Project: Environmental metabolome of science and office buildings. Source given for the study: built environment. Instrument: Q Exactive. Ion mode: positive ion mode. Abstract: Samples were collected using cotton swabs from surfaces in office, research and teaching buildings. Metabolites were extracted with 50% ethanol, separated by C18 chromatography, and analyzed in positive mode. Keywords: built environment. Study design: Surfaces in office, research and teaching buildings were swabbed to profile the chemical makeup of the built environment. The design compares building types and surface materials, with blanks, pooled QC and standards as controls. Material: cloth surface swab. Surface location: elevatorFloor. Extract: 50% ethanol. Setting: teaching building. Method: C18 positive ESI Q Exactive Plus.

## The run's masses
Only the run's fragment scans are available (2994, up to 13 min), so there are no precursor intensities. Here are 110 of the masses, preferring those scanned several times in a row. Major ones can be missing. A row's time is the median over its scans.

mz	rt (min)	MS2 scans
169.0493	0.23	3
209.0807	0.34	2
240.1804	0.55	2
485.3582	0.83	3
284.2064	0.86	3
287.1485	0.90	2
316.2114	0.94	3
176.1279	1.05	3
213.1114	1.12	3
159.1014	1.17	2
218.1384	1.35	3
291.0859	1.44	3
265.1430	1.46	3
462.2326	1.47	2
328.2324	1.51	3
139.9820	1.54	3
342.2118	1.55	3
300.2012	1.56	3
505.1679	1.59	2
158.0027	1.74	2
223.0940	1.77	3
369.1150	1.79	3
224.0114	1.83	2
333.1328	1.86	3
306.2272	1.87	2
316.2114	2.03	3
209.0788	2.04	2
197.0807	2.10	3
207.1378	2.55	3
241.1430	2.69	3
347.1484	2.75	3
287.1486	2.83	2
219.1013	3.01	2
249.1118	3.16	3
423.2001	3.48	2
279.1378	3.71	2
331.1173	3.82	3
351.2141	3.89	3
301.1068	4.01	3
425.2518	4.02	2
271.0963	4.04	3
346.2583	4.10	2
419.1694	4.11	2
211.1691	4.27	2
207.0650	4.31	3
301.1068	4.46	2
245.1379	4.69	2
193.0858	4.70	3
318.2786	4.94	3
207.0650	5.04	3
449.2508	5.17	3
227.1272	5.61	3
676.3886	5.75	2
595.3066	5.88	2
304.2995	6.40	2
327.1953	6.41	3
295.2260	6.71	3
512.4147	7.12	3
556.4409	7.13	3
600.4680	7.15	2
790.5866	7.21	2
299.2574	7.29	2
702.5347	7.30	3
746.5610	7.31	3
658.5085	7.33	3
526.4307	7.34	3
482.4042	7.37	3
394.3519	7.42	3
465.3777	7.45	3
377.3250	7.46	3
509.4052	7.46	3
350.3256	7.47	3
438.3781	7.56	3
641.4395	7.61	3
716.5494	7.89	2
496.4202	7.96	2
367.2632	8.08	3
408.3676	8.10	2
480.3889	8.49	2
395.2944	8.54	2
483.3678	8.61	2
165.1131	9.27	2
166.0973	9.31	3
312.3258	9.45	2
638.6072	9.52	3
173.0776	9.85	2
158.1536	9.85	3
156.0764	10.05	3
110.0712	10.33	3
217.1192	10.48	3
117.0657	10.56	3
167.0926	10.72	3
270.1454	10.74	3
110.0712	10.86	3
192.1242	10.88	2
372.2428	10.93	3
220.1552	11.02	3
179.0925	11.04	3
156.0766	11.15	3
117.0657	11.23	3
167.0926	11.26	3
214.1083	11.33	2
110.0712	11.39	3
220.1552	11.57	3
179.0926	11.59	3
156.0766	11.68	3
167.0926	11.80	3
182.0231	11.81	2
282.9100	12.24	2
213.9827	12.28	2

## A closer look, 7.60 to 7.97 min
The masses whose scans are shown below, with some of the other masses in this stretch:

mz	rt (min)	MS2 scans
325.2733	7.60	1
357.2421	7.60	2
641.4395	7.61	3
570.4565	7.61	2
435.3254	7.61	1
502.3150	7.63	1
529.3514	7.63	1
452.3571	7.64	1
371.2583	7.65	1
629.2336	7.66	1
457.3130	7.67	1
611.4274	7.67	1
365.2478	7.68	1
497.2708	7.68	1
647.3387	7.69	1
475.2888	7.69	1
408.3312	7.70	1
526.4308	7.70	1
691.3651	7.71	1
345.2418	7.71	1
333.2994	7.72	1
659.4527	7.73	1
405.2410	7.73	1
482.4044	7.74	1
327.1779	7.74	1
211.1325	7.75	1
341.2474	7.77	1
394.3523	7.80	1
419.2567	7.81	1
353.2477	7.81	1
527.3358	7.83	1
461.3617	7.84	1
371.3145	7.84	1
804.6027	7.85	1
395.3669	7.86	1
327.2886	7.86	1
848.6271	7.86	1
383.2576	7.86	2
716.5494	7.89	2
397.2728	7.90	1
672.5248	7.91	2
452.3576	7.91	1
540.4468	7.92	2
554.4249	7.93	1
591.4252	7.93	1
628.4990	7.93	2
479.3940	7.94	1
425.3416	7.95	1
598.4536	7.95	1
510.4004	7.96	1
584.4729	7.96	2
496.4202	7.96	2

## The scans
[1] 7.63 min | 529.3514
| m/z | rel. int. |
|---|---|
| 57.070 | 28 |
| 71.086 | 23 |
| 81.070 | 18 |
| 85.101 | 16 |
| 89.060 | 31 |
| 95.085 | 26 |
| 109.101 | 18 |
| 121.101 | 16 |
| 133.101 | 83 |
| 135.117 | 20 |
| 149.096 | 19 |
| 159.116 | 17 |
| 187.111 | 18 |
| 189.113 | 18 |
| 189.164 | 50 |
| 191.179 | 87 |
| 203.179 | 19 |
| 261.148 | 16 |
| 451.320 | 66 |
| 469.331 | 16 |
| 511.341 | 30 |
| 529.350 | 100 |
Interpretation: Neutral losses: H2O to 511.341, C2H4O2 to 469.331. Small ions: 159.116 C12H15+, 149.096 C10H13O+, 135.117 C10H15+, 133.101 C10H13+, 121.101 C9H13+, 109.101 C8H13+, 95.085 C7H11+, 89.060 C4H9O2+, 85.101 C6H13+, 81.070 C6H9+, 71.086 C5H11+, 57.070 C4H9+. Commonly read as 89.060 (polyethylene glycol unit), though other structures fit. Formula: undetermined. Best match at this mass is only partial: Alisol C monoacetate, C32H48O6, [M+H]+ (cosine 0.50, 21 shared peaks).

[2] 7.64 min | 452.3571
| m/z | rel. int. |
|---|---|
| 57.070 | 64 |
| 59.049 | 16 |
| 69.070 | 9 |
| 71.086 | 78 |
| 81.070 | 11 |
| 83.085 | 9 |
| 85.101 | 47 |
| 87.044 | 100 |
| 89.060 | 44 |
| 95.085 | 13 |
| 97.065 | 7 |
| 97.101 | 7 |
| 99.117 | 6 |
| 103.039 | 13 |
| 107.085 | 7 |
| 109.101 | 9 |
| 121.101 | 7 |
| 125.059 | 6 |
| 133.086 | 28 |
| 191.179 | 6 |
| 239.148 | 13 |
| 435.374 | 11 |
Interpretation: Ion formula probably C23H50NO7+.
Peak formulas, by exact mass:
- 57.070 = C4H9+
- 59.049 = C3H7O+
- 69.070 = C5H9+
- 71.086 = C5H11+
- 81.070 = C6H9+
- 83.085 = C6H11+
- 85.101 = C6H13+
- 87.044 = C4H7O2+
- 89.060 = C4H9O2+
- 95.085 = C7H11+
- 97.065 = C6H9O+
- 97.101 = C7H13+
- 99.117 = C7H15+
- 103.039 = C4H7O3+
- 107.085 = C8H11+
- 109.101 = C8H13+
- 121.101 = C9H13+
- 125.059 = C7H9O2+
- 133.086 = C6H13O3+
- 191.179 = C14H23+
- 239.148 = C10H23O6+
Candidates for C23H46O7 [M+NH4]+, with the chance of each:
- CCCCCCCCCCCCCOC(=O)COCCOCCOCCOCCO (0.10)
- CCCCCCCCCCCCCOCCOCCOCCOCCOCC(=O)O (0.06)
- C=CCCCCCCCCCOCCOCCOCCOCCOCCOCCO (0.04)
- something else (0.80)

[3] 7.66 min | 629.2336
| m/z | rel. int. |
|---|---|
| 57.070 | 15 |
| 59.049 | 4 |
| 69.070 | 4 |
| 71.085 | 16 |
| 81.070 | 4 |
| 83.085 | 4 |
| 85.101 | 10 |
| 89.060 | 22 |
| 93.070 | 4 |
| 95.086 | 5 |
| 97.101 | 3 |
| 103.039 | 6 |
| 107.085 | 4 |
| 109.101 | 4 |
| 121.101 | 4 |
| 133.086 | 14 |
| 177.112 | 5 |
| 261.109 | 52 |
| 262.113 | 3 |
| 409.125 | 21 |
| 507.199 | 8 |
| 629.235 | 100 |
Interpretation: Ion C34H38NaO10+, likely [M+Na]+ of C34H38O10; structure open. This scan alone may not settle the call.
Peak formulas, by exact mass:
- 57.070 = C4H9+
- 59.049 = C3H7O+
- 69.070 = C5H9+
- 71.085 = C5H11+
- 81.070 = C6H9+
- 83.085 = C6H11+
- 85.101 = C6H13+
- 93.070 = C7H9+
- 95.086 = C7H11+
- 97.101 = C7H13+
- 103.039 = C4H7O3+
- 107.085 = C8H11+
- 109.101 = C8H13+
- 121.101 = C9H13+
- 261.109 = C13H18NaO4+
- 409.125 = C21H22NaO7+
- 507.199 = C27H32NaO8+
- 629.235 = C34H38NaO10+ (precursor)

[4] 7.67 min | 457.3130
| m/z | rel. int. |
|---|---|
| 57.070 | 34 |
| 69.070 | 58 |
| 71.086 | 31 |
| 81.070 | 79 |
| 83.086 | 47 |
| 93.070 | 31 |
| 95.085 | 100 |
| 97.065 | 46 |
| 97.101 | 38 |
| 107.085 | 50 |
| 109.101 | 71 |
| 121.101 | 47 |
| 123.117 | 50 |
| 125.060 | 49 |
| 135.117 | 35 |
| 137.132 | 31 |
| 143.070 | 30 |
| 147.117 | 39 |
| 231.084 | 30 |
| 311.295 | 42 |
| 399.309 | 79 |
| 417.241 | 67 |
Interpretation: Small ions: 147.117 C11H15+, 143.070 C7H11O3+, 137.132 C10H17+, 135.117 C10H15+, 125.060 C7H9O2+, 123.117 C9H15+, 121.101 C9H13+, 109.101 C8H13+, 107.085 C8H11+, 97.101 C7H13+, 97.065 C6H9O+, 95.085 C7H11+, 93.070 C7H9+, 83.086 C6H11+, 81.070 C6H9+, 71.086 C5H11+, 69.070 C5H9+, 57.070 C4H9+. Formula: undetermined. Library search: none.

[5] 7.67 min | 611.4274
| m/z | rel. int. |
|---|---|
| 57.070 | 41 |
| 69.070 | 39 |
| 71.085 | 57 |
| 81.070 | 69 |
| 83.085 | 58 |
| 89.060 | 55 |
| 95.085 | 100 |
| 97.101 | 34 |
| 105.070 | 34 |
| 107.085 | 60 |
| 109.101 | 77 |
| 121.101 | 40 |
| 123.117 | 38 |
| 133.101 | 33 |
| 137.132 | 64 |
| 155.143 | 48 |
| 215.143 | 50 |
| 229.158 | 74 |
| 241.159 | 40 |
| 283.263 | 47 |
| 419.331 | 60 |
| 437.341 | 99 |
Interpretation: Ion formula C38H59O6+; adduct and structure open.
Peak formulas, by exact mass:
- 57.070 = C4H9+
- 69.070 = C5H9+
- 71.085 = C5H11+
- 81.070 = C6H9+
- 83.085 = C6H11+
- 95.085 = C7H11+
- 97.101 = C7H13+
- 105.070 = C8H9+
- 107.085 = C8H11+
- 109.101 = C8H13+
- 121.101 = C9H13+
- 123.117 = C9H15+
- 133.101 = C10H13+
- 137.132 = C10H17+
- 155.143 = C10H19O+
- 215.143 = C15H19O+
- 229.158 = C16H21O+
- 241.159 = C17H21O+
- 283.263 = C18H35O2+
- 419.331 = C30H43O+
- 437.341 = C30H45O2+

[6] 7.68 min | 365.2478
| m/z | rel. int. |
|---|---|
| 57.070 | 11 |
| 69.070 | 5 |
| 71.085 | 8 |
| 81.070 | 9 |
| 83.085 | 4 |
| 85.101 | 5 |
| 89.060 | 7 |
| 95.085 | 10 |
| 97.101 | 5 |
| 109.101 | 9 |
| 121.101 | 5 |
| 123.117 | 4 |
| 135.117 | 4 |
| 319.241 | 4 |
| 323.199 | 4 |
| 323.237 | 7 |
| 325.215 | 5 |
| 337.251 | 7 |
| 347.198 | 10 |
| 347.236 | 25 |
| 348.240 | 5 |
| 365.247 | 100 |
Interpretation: Ion formula probably C25H33O2+.
Peak formulas, by exact mass:
- 57.070 = C4H9+
- 69.070 = C5H9+
- 71.085 = C5H11+
- 81.070 = C6H9+
- 83.085 = C6H11+
- 85.101 = C6H13+
- 95.085 = C7H11+
- 97.101 = C7H13+
- 109.101 = C8H13+
- 121.101 = C9H13+
- 123.117 = C9H15+
- 135.117 = C10H15+
- 319.241 = C24H31+
- 323.199 = C22H27O2+
- 323.237 = C23H31O+
- 325.215 = C22H29O2+
- 337.251 = C24H33O+
- 347.236 = C25H31O+
- 365.247 = C25H33O2+ (precursor)

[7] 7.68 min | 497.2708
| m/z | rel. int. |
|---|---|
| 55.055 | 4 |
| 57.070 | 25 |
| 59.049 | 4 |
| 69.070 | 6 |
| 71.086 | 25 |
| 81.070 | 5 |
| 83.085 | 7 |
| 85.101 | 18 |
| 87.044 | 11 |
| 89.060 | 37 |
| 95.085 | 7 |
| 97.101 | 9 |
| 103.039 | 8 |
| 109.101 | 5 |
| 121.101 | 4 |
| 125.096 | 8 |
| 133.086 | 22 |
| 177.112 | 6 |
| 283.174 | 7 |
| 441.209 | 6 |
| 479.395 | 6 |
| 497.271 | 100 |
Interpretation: Ion C24H42NaO9+, likely [M+Na]+ of C24H42O9; structure open. This scan alone may not settle the call.
Peak formulas, by exact mass:
- 55.055 = C4H7+
- 57.070 = C4H9+
- 59.049 = C3H7O+
- 69.070 = C5H9+
- 71.086 = C5H11+
- 81.070 = C6H9+
- 83.085 = C6H11+
- 85.101 = C6H13+
- 87.044 = C4H7O2+
- 89.060 = C4H9O2+
- 95.085 = C7H11+
- 97.101 = C7H13+
- 103.039 = C4H7O3+
- 109.101 = C8H13+
- 121.101 = C9H13+
- 125.096 = C8H13O+
- 133.086 = C6H13O3+
- 177.112 = C8H17O4+
- 283.174 = C12H27O7+
- 441.209 = C20H34NaO9+
- 497.271 = C24H42NaO9+ (precursor)

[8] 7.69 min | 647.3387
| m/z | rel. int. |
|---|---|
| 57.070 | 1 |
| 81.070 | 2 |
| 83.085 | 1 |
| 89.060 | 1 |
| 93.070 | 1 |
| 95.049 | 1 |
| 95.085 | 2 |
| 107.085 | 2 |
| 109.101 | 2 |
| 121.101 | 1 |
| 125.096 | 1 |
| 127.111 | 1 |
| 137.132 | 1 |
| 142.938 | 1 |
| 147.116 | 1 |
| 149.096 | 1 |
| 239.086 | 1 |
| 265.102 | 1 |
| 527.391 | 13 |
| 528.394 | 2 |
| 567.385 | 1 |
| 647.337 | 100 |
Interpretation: Small ions: 149.096 C10H13O+, 147.116 C11H15+, 137.132 C10H17+, 127.111 C8H15O+, 125.096 C8H13O+, 121.101 C9H13+, 109.101 C8H13+, 107.085 C8H11+, 95.085 C7H11+, 95.049 C6H7O+, 93.070 C7H9+, 89.060 C4H9O2+, 83.085 C6H11+, 81.070 C6H9+, 57.070 C4H9+. Formula: undetermined. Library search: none.

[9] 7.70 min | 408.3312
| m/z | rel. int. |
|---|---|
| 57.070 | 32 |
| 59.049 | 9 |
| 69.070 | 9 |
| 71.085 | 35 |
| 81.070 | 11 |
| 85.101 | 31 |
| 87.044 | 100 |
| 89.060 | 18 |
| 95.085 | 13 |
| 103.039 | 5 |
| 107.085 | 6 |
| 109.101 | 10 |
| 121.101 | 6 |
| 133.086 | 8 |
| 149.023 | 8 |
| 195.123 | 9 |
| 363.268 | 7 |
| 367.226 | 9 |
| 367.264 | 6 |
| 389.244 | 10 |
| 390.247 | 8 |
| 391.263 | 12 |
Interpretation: Ion formula probably C21H46NO6+.
Peak formulas, by exact mass:
- 57.070 = C4H9+
- 59.049 = C3H7O+
- 69.070 = C5H9+
- 71.085 = C5H11+
- 81.070 = C6H9+
- 85.101 = C6H13+
- 87.044 = C4H7O2+
- 95.085 = C7H11+
- 103.039 = C4H7O3+
- 107.085 = C8H11+
- 109.101 = C8H13+
- 121.101 = C9H13+
- 195.123 = C8H19O5+

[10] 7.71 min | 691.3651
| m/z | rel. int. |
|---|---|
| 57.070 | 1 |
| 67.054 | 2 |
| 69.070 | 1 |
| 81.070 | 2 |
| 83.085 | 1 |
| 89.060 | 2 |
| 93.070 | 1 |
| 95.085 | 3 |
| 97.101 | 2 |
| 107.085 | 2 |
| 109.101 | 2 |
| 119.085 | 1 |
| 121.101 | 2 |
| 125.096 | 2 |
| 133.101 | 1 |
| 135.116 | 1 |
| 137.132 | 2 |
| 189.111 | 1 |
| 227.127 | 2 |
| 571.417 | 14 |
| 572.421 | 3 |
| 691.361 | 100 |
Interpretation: Small ions: 137.132 C10H17+, 135.116 C10H15+, 133.101 C10H13+, 125.096 C8H13O+, 121.101 C9H13+, 119.085 C9H11+, 109.101 C8H13+, 107.085 C8H11+, 97.101 C7H13+, 95.085 C7H11+, 93.070 C7H9+, 89.060 C4H9O2+, 83.085 C6H11+, 81.070 C6H9+, 69.070 C5H9+, 67.054 C5H7+, 57.070 C4H9+. Formula: undetermined. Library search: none.

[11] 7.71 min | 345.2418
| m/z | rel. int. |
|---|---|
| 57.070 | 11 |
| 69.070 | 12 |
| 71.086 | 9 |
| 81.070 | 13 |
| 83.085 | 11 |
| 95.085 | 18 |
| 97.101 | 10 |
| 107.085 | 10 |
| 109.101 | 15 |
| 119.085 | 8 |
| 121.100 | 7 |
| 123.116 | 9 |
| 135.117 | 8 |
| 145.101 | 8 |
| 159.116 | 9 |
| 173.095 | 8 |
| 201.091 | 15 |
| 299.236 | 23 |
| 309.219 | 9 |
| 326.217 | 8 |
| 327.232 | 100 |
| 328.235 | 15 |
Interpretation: Ion formula C22H33O3+; adduct and structure open.
Peak formulas, by exact mass:
- 57.070 = C4H9+
- 69.070 = C5H9+
- 71.086 = C5H11+
- 81.070 = C6H9+
- 83.085 = C6H11+
- 95.085 = C7H11+
- 97.101 = C7H13+
- 107.085 = C8H11+
- 109.101 = C8H13+
- 119.085 = C9H11+
- 121.100 = C9H13+
- 123.116 = C9H15+
- 135.117 = C10H15+
- 145.101 = C11H13+
- 159.116 = C12H15+
- 173.095 = C12H13O+
- 201.091 = C13H13O2+
- 299.236 = C21H31O+
- 327.232 = C22H31O2+

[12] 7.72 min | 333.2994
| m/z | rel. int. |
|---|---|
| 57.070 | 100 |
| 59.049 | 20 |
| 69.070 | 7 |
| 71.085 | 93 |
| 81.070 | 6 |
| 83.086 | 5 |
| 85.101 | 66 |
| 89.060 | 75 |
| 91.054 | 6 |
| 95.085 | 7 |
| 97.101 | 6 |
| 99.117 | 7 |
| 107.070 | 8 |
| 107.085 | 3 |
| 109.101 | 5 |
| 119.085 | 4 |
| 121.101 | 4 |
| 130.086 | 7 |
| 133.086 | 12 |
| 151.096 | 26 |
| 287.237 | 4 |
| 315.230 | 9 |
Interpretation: [M+H]+ of C19H40O4; a weak lead is 2-[2-(2-tridecoxyethoxy)ethoxy]ethanol, CCCCCCCCCCCCCOCCOCCOCCO or something close to it. Class: Organooxygen compounds.
Peak formulas, by exact mass:
- 57.070 = C4H9+
- 59.049 = C3H7O+
- 69.070 = C5H9+
- 71.085 = C5H11+
- 81.070 = C6H9+
- 83.086 = C6H11+
- 85.101 = C6H13+
- 91.054 = C7H7+
- 95.085 = C7H11+
- 97.101 = C7H13+
- 99.117 = C7H15+
- 107.070 = C4H11O3+
- 109.101 = C8H13+
- 151.096 = C6H15O4+

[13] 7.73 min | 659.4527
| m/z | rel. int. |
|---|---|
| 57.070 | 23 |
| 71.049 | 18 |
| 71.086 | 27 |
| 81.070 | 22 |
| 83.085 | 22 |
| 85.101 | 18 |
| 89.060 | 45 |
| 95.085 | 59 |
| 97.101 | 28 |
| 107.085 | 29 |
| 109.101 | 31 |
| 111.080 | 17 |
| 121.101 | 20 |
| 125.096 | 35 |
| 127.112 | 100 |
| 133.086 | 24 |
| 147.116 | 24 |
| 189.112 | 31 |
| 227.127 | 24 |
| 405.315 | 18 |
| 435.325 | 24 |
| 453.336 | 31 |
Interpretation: Ion formula probably C39H63O8+. Another ion of the same compound would help confirm this.
Peak formulas, by exact mass:
- 57.070 = C4H9+
- 71.049 = C4H7O+
- 71.086 = C5H11+
- 81.070 = C6H9+
- 83.085 = C6H11+
- 85.101 = C6H13+
- 95.085 = C7H11+
- 97.101 = C7H13+
- 107.085 = C8H11+
- 109.101 = C8H13+
- 111.080 = C7H11O+
- 121.101 = C9H13+
- 125.096 = C8H13O+
- 127.112 = C8H15O+
- 147.116 = C11H15+
- 189.112 = C9H17O4+
- 227.127 = C12H19O4+
- 405.315 = C29H41O+
- 435.325 = C30H43O2+
- 453.336 = C30H45O3+

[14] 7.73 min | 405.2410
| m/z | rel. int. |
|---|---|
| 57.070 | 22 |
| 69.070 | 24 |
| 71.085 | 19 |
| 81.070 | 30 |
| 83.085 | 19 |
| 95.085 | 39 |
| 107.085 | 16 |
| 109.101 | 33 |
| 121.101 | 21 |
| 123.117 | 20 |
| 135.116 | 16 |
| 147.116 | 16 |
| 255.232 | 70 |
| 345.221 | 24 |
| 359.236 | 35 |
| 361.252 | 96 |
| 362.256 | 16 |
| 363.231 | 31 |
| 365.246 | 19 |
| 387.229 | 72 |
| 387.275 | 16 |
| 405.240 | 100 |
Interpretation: Ion formula probably C25H34NaO3+. Another ion of the same compound would help confirm this.
Peak formulas, by exact mass:
- 57.070 = C4H9+
- 69.070 = C5H9+
- 71.085 = C5H11+
- 81.070 = C6H9+
- 83.085 = C6H11+
- 95.085 = C7H11+
- 107.085 = C8H11+
- 109.101 = C8H13+
- 121.101 = C9H13+
- 123.117 = C9H15+
- 135.116 = C10H15+
- 147.116 = C11H15+
- 345.221 = C25H29O+
- 363.231 = C25H31O2+
- 365.246 = C25H33O2+
- 387.229 = C25H32NaO2+
- 405.240 = C25H34NaO3+ (precursor)

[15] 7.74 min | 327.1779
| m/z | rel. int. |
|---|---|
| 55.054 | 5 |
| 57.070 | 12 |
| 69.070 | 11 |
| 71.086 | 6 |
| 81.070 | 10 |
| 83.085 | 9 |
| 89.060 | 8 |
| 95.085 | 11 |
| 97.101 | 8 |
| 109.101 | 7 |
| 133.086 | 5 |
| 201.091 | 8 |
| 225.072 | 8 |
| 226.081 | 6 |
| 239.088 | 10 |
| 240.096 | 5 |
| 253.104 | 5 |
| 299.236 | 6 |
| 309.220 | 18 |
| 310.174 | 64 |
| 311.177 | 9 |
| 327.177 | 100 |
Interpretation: Ion formula probably C15H28NaO6+. Another ion of the same compound would help confirm this.
Peak formulas, by exact mass:
- 55.054 = C4H7+
- 57.070 = C4H9+
- 69.070 = C5H9+
- 71.086 = C5H11+
- 81.070 = C6H9+
- 83.085 = C6H11+
- 89.060 = C4H9O2+
- 95.085 = C7H11+
- 97.101 = C7H13+
- 109.101 = C8H13+
- 133.086 = C6H13O3+
- 225.072 = C9H14NaO5+
- 239.088 = C10H16NaO5+
- 253.104 = C11H18NaO5+
- 327.177 = C15H28NaO6+ (precursor)

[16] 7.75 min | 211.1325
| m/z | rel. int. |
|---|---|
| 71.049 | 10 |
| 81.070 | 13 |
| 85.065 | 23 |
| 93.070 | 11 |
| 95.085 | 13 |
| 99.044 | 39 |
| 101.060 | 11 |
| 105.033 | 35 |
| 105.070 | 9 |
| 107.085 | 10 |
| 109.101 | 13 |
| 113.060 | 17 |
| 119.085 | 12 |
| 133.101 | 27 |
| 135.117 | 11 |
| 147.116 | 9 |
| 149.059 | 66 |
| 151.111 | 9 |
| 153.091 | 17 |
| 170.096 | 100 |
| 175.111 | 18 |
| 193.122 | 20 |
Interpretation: Ion C12H19O3+, likely [M+H]+ of C12H18O3; structure open.
Peak formulas, by exact mass:
- 71.049 = C4H7O+
- 81.070 = C6H9+
- 85.065 = C5H9O+
- 93.070 = C7H9+
- 95.085 = C7H11+
- 99.044 = C5H7O2+
- 101.060 = C5H9O2+
- 105.033 = C7H5O+
- 105.070 = C8H9+
- 107.085 = C8H11+
- 109.101 = C8H13+
- 113.060 = C6H9O2+
- 119.085 = C9H11+
- 133.101 = C10H13+
- 135.117 = C10H15+
- 147.116 = C11H15+
- 149.059 = C9H9O2+
- 151.111 = C10H15O+
- 153.091 = C9H13O2+
- 175.111 = C12H15O+
- 193.122 = C12H17O2+

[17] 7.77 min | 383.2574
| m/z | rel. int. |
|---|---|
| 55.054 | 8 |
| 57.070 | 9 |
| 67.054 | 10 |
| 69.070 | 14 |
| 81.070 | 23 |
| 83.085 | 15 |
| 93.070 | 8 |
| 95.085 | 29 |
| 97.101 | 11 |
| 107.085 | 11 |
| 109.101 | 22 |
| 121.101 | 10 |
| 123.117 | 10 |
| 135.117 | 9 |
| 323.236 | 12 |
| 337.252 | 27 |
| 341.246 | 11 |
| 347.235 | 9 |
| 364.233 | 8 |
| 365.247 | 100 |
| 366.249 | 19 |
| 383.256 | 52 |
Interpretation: Ion formula C25H35O3+; adduct and structure open.
Peak formulas, by exact mass:
- 55.054 = C4H7+
- 57.070 = C4H9+
- 67.054 = C5H7+
- 69.070 = C5H9+
- 81.070 = C6H9+
- 83.085 = C6H11+
- 93.070 = C7H9+
- 95.085 = C7H11+
- 97.101 = C7H13+
- 107.085 = C8H11+
- 109.101 = C8H13+
- 121.101 = C9H13+
- 123.117 = C9H15+
- 135.117 = C10H15+
- 323.236 = C23H31O+
- 337.252 = C24H33O+
- 341.246 = C23H33O2+
- 365.247 = C25H33O2+
- 383.256 = C25H35O3+ (precursor)

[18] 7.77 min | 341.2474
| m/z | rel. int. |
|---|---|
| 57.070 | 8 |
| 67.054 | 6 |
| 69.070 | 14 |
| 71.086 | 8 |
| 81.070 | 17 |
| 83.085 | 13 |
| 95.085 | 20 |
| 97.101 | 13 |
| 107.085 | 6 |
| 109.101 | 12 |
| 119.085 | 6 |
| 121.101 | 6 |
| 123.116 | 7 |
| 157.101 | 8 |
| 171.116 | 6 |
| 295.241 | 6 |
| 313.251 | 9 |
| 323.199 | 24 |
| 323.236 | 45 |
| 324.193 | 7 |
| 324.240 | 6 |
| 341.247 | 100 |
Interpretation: Ion formula C23H33O2+; adduct and structure open.
Peak formulas, by exact mass:
- 57.070 = C4H9+
- 67.054 = C5H7+
- 69.070 = C5H9+
- 71.086 = C5H11+
- 81.070 = C6H9+
- 83.085 = C6H11+
- 95.085 = C7H11+
- 97.101 = C7H13+
- 107.085 = C8H11+
- 109.101 = C8H13+
- 119.085 = C9H11+
- 121.101 = C9H13+
- 123.116 = C9H15+
- 157.101 = C12H13+
- 171.116 = C13H15+
- 295.241 = C22H31+
- 313.251 = C22H33O+
- 323.236 = C23H31O+
- 341.247 = C23H33O2+ (precursor)

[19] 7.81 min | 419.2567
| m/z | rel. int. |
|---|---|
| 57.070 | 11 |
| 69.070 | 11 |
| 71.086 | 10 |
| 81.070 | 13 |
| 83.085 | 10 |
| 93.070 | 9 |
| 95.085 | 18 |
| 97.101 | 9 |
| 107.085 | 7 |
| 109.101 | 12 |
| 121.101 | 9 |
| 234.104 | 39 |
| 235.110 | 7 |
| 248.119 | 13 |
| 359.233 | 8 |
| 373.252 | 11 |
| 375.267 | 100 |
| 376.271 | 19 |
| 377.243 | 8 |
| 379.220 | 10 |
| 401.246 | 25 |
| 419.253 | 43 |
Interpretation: Precursor ion composition C28H35O3+; no structure assigned.
Peak formulas, by exact mass:
- 57.070 = C4H9+
- 69.070 = C5H9+
- 71.086 = C5H11+
- 81.070 = C6H9+
- 83.085 = C6H11+
- 93.070 = C7H9+
- 95.085 = C7H11+
- 97.101 = C7H13+
- 107.085 = C8H11+
- 109.101 = C8H13+
- 121.101 = C9H13+
- 234.104 = C17H14O+•
- 248.119 = C18H16O+•
- 373.252 = C27H33O+
- 375.267 = C27H35O+
- 401.246 = C28H33O2+
- 419.253 = C28H35O3+ (precursor)

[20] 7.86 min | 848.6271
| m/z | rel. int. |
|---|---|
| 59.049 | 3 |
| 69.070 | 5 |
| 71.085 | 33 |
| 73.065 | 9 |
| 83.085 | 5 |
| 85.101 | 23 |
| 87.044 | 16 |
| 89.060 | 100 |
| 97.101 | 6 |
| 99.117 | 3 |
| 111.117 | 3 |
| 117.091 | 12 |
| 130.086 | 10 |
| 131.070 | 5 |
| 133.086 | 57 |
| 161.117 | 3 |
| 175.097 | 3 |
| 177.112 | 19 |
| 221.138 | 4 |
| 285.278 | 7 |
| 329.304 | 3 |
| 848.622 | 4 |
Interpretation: Ion C42H90NO15+, likely [M+NH4]+ of C42H86O15; structure open.
Peak formulas, by exact mass:
- 69.070 = C5H9+
- 71.085 = C5H11+
- 73.065 = C4H9O+
- 83.085 = C6H11+
- 85.101 = C6H13+
- 87.044 = C4H7O2+
- 89.060 = C4H9O2+
- 97.101 = C7H13+
- 117.091 = C6H13O2+
- 131.070 = C6H11O3+
- 133.086 = C6H13O3+
- 177.112 = C8H17O4+
- 285.278 = C18H37O2+
- 848.622 = C42H90NO15+ (precursor)

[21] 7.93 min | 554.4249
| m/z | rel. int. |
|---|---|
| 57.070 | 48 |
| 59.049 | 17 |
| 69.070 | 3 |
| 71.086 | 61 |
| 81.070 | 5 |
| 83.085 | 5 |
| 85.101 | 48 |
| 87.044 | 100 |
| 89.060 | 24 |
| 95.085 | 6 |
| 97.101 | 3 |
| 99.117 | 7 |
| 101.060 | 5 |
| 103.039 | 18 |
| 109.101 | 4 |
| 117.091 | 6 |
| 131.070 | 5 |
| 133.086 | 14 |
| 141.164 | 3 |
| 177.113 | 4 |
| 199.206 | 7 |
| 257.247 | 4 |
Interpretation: Ion C28H60NO9+, likely [M+NH4]+ of C28H56O9; structure open.
Peak formulas, by exact mass:
- 57.070 = C4H9+
- 59.049 = C3H7O+
- 71.086 = C5H11+
- 81.070 = C6H9+
- 83.085 = C6H11+
- 85.101 = C6H13+
- 87.044 = C4H7O2+
- 89.060 = C4H9O2+
- 95.085 = C7H11+
- 99.117 = C7H15+
- 101.060 = C5H9O2+
- 103.039 = C4H7O3+
- 117.091 = C6H13O2+
- 131.070 = C6H11O3+
- 133.086 = C6H13O3+
- 177.113 = C8H17O4+
- 199.206 = C13H27O+

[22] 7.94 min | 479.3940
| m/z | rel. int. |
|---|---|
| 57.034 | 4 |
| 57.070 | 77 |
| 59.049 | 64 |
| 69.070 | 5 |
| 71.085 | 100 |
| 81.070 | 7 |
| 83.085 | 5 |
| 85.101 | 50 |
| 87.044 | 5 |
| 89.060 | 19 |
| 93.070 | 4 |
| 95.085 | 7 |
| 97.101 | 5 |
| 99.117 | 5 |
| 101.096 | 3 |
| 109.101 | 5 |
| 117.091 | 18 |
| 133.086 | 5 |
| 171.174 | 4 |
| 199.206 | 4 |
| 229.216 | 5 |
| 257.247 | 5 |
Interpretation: Ion C26H55O7+, likely [M+H]+ of C26H54O7; structure open.
Peak formulas, by exact mass:
- 57.034 = C3H5O+
- 57.070 = C4H9+
- 59.049 = C3H7O+
- 69.070 = C5H9+
- 71.085 = C5H11+
- 81.070 = C6H9+
- 83.085 = C6H11+
- 85.101 = C6H13+
- 87.044 = C4H7O2+
- 95.085 = C7H11+
- 97.101 = C7H13+
- 99.117 = C7H15+
- 109.101 = C8H13+
- 117.091 = C6H13O2+
- 199.206 = C13H27O+
- 229.216 = C14H29O2+
- 257.247 = C16H33O2+
Candidates for C26H54O7 [M+H]+, with the chance of each:
- CCCCCCCCCCOCC(C)OCC(C)OCC(C)OCC(C)OCCOCCO (in silico) (0.15)
- something else (0.85)

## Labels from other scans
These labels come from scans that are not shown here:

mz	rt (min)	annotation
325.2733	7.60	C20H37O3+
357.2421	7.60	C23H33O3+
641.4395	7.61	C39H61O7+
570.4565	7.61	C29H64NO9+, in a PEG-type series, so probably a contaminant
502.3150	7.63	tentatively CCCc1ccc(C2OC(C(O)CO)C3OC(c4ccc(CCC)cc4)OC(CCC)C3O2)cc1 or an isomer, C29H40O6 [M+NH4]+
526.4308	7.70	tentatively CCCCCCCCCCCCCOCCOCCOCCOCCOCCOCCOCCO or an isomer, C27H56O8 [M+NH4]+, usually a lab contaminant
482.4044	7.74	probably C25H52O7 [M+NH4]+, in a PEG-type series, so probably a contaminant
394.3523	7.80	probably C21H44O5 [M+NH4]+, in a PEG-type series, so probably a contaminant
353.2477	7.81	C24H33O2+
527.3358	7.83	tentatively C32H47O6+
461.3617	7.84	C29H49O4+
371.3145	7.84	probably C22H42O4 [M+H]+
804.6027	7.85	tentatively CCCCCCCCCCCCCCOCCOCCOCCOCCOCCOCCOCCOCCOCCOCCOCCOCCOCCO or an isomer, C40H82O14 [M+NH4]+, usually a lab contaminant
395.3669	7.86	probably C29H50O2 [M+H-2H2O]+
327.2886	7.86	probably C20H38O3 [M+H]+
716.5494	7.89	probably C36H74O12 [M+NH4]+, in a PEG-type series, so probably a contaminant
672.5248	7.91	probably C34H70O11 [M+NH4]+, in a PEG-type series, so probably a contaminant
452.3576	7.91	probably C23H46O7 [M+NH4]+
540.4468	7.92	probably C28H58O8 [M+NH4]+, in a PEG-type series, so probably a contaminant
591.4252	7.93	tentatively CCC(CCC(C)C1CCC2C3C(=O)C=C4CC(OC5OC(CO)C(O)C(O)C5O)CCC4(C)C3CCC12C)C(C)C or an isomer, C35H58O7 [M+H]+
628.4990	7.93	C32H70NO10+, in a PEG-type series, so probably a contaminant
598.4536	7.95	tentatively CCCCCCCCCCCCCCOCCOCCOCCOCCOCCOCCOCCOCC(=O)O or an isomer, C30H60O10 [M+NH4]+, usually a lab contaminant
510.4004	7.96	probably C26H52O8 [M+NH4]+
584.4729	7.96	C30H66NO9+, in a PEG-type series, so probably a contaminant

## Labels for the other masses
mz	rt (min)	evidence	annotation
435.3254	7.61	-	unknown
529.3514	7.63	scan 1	unknown
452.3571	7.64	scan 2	tentatively C23H50NO7+
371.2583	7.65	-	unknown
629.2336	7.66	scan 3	probably C34H38O10 [M+Na]+
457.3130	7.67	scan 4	unknown
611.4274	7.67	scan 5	C38H59O6+
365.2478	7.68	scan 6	tentatively C25H33O2+
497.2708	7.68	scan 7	probably C24H42O9 [M+Na]+
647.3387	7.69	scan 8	unknown
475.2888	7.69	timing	probably [M+H]+ of the molecule that gives 497.2708 (C24H42O9)
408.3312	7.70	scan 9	tentatively C21H46NO6+
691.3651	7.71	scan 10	unknown
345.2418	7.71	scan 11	C22H33O3+
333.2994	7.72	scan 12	tentatively 2-[2-(2-tridecoxyethoxy)ethoxy]ethanol or an isomer, C19H40O4 [M+H]+, usually a lab contaminant
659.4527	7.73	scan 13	tentatively C39H63O8+
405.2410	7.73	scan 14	tentatively C25H34NaO3+
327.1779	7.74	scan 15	tentatively C15H28NaO6+
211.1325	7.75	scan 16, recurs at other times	probably C12H18O3 [M+H]+ (perhaps background, or a peak's tail)
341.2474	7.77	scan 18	C23H33O2+
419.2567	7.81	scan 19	C28H35O3+
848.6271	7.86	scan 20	probably C42H86O15 [M+NH4]+, in a PEG-type series, so probably a contaminant
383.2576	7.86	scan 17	C25H35O3+
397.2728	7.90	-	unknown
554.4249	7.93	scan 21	probably C28H56O9 [M+NH4]+
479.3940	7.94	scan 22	probably C26H54O7 [M+H]+, in a PEG-type series, so probably a contaminant
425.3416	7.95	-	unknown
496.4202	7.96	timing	probably [M+NH4]+ of the molecule that gives 479.3940 (C26H54O7), in a PEG-type series, so probably a contaminant

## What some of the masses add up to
- At 7.68 min, 2 masses probably come from one molecule, C24H42O9: 497.2708 [M+Na]+ and 475.2888 [M+H]+.
- At 7.94 min, 2 masses probably come from one molecule, C26H54O7, in a PEG-type series, so probably a contaminant: 479.3940 [M+H]+ and 496.4202 [M+NH4]+.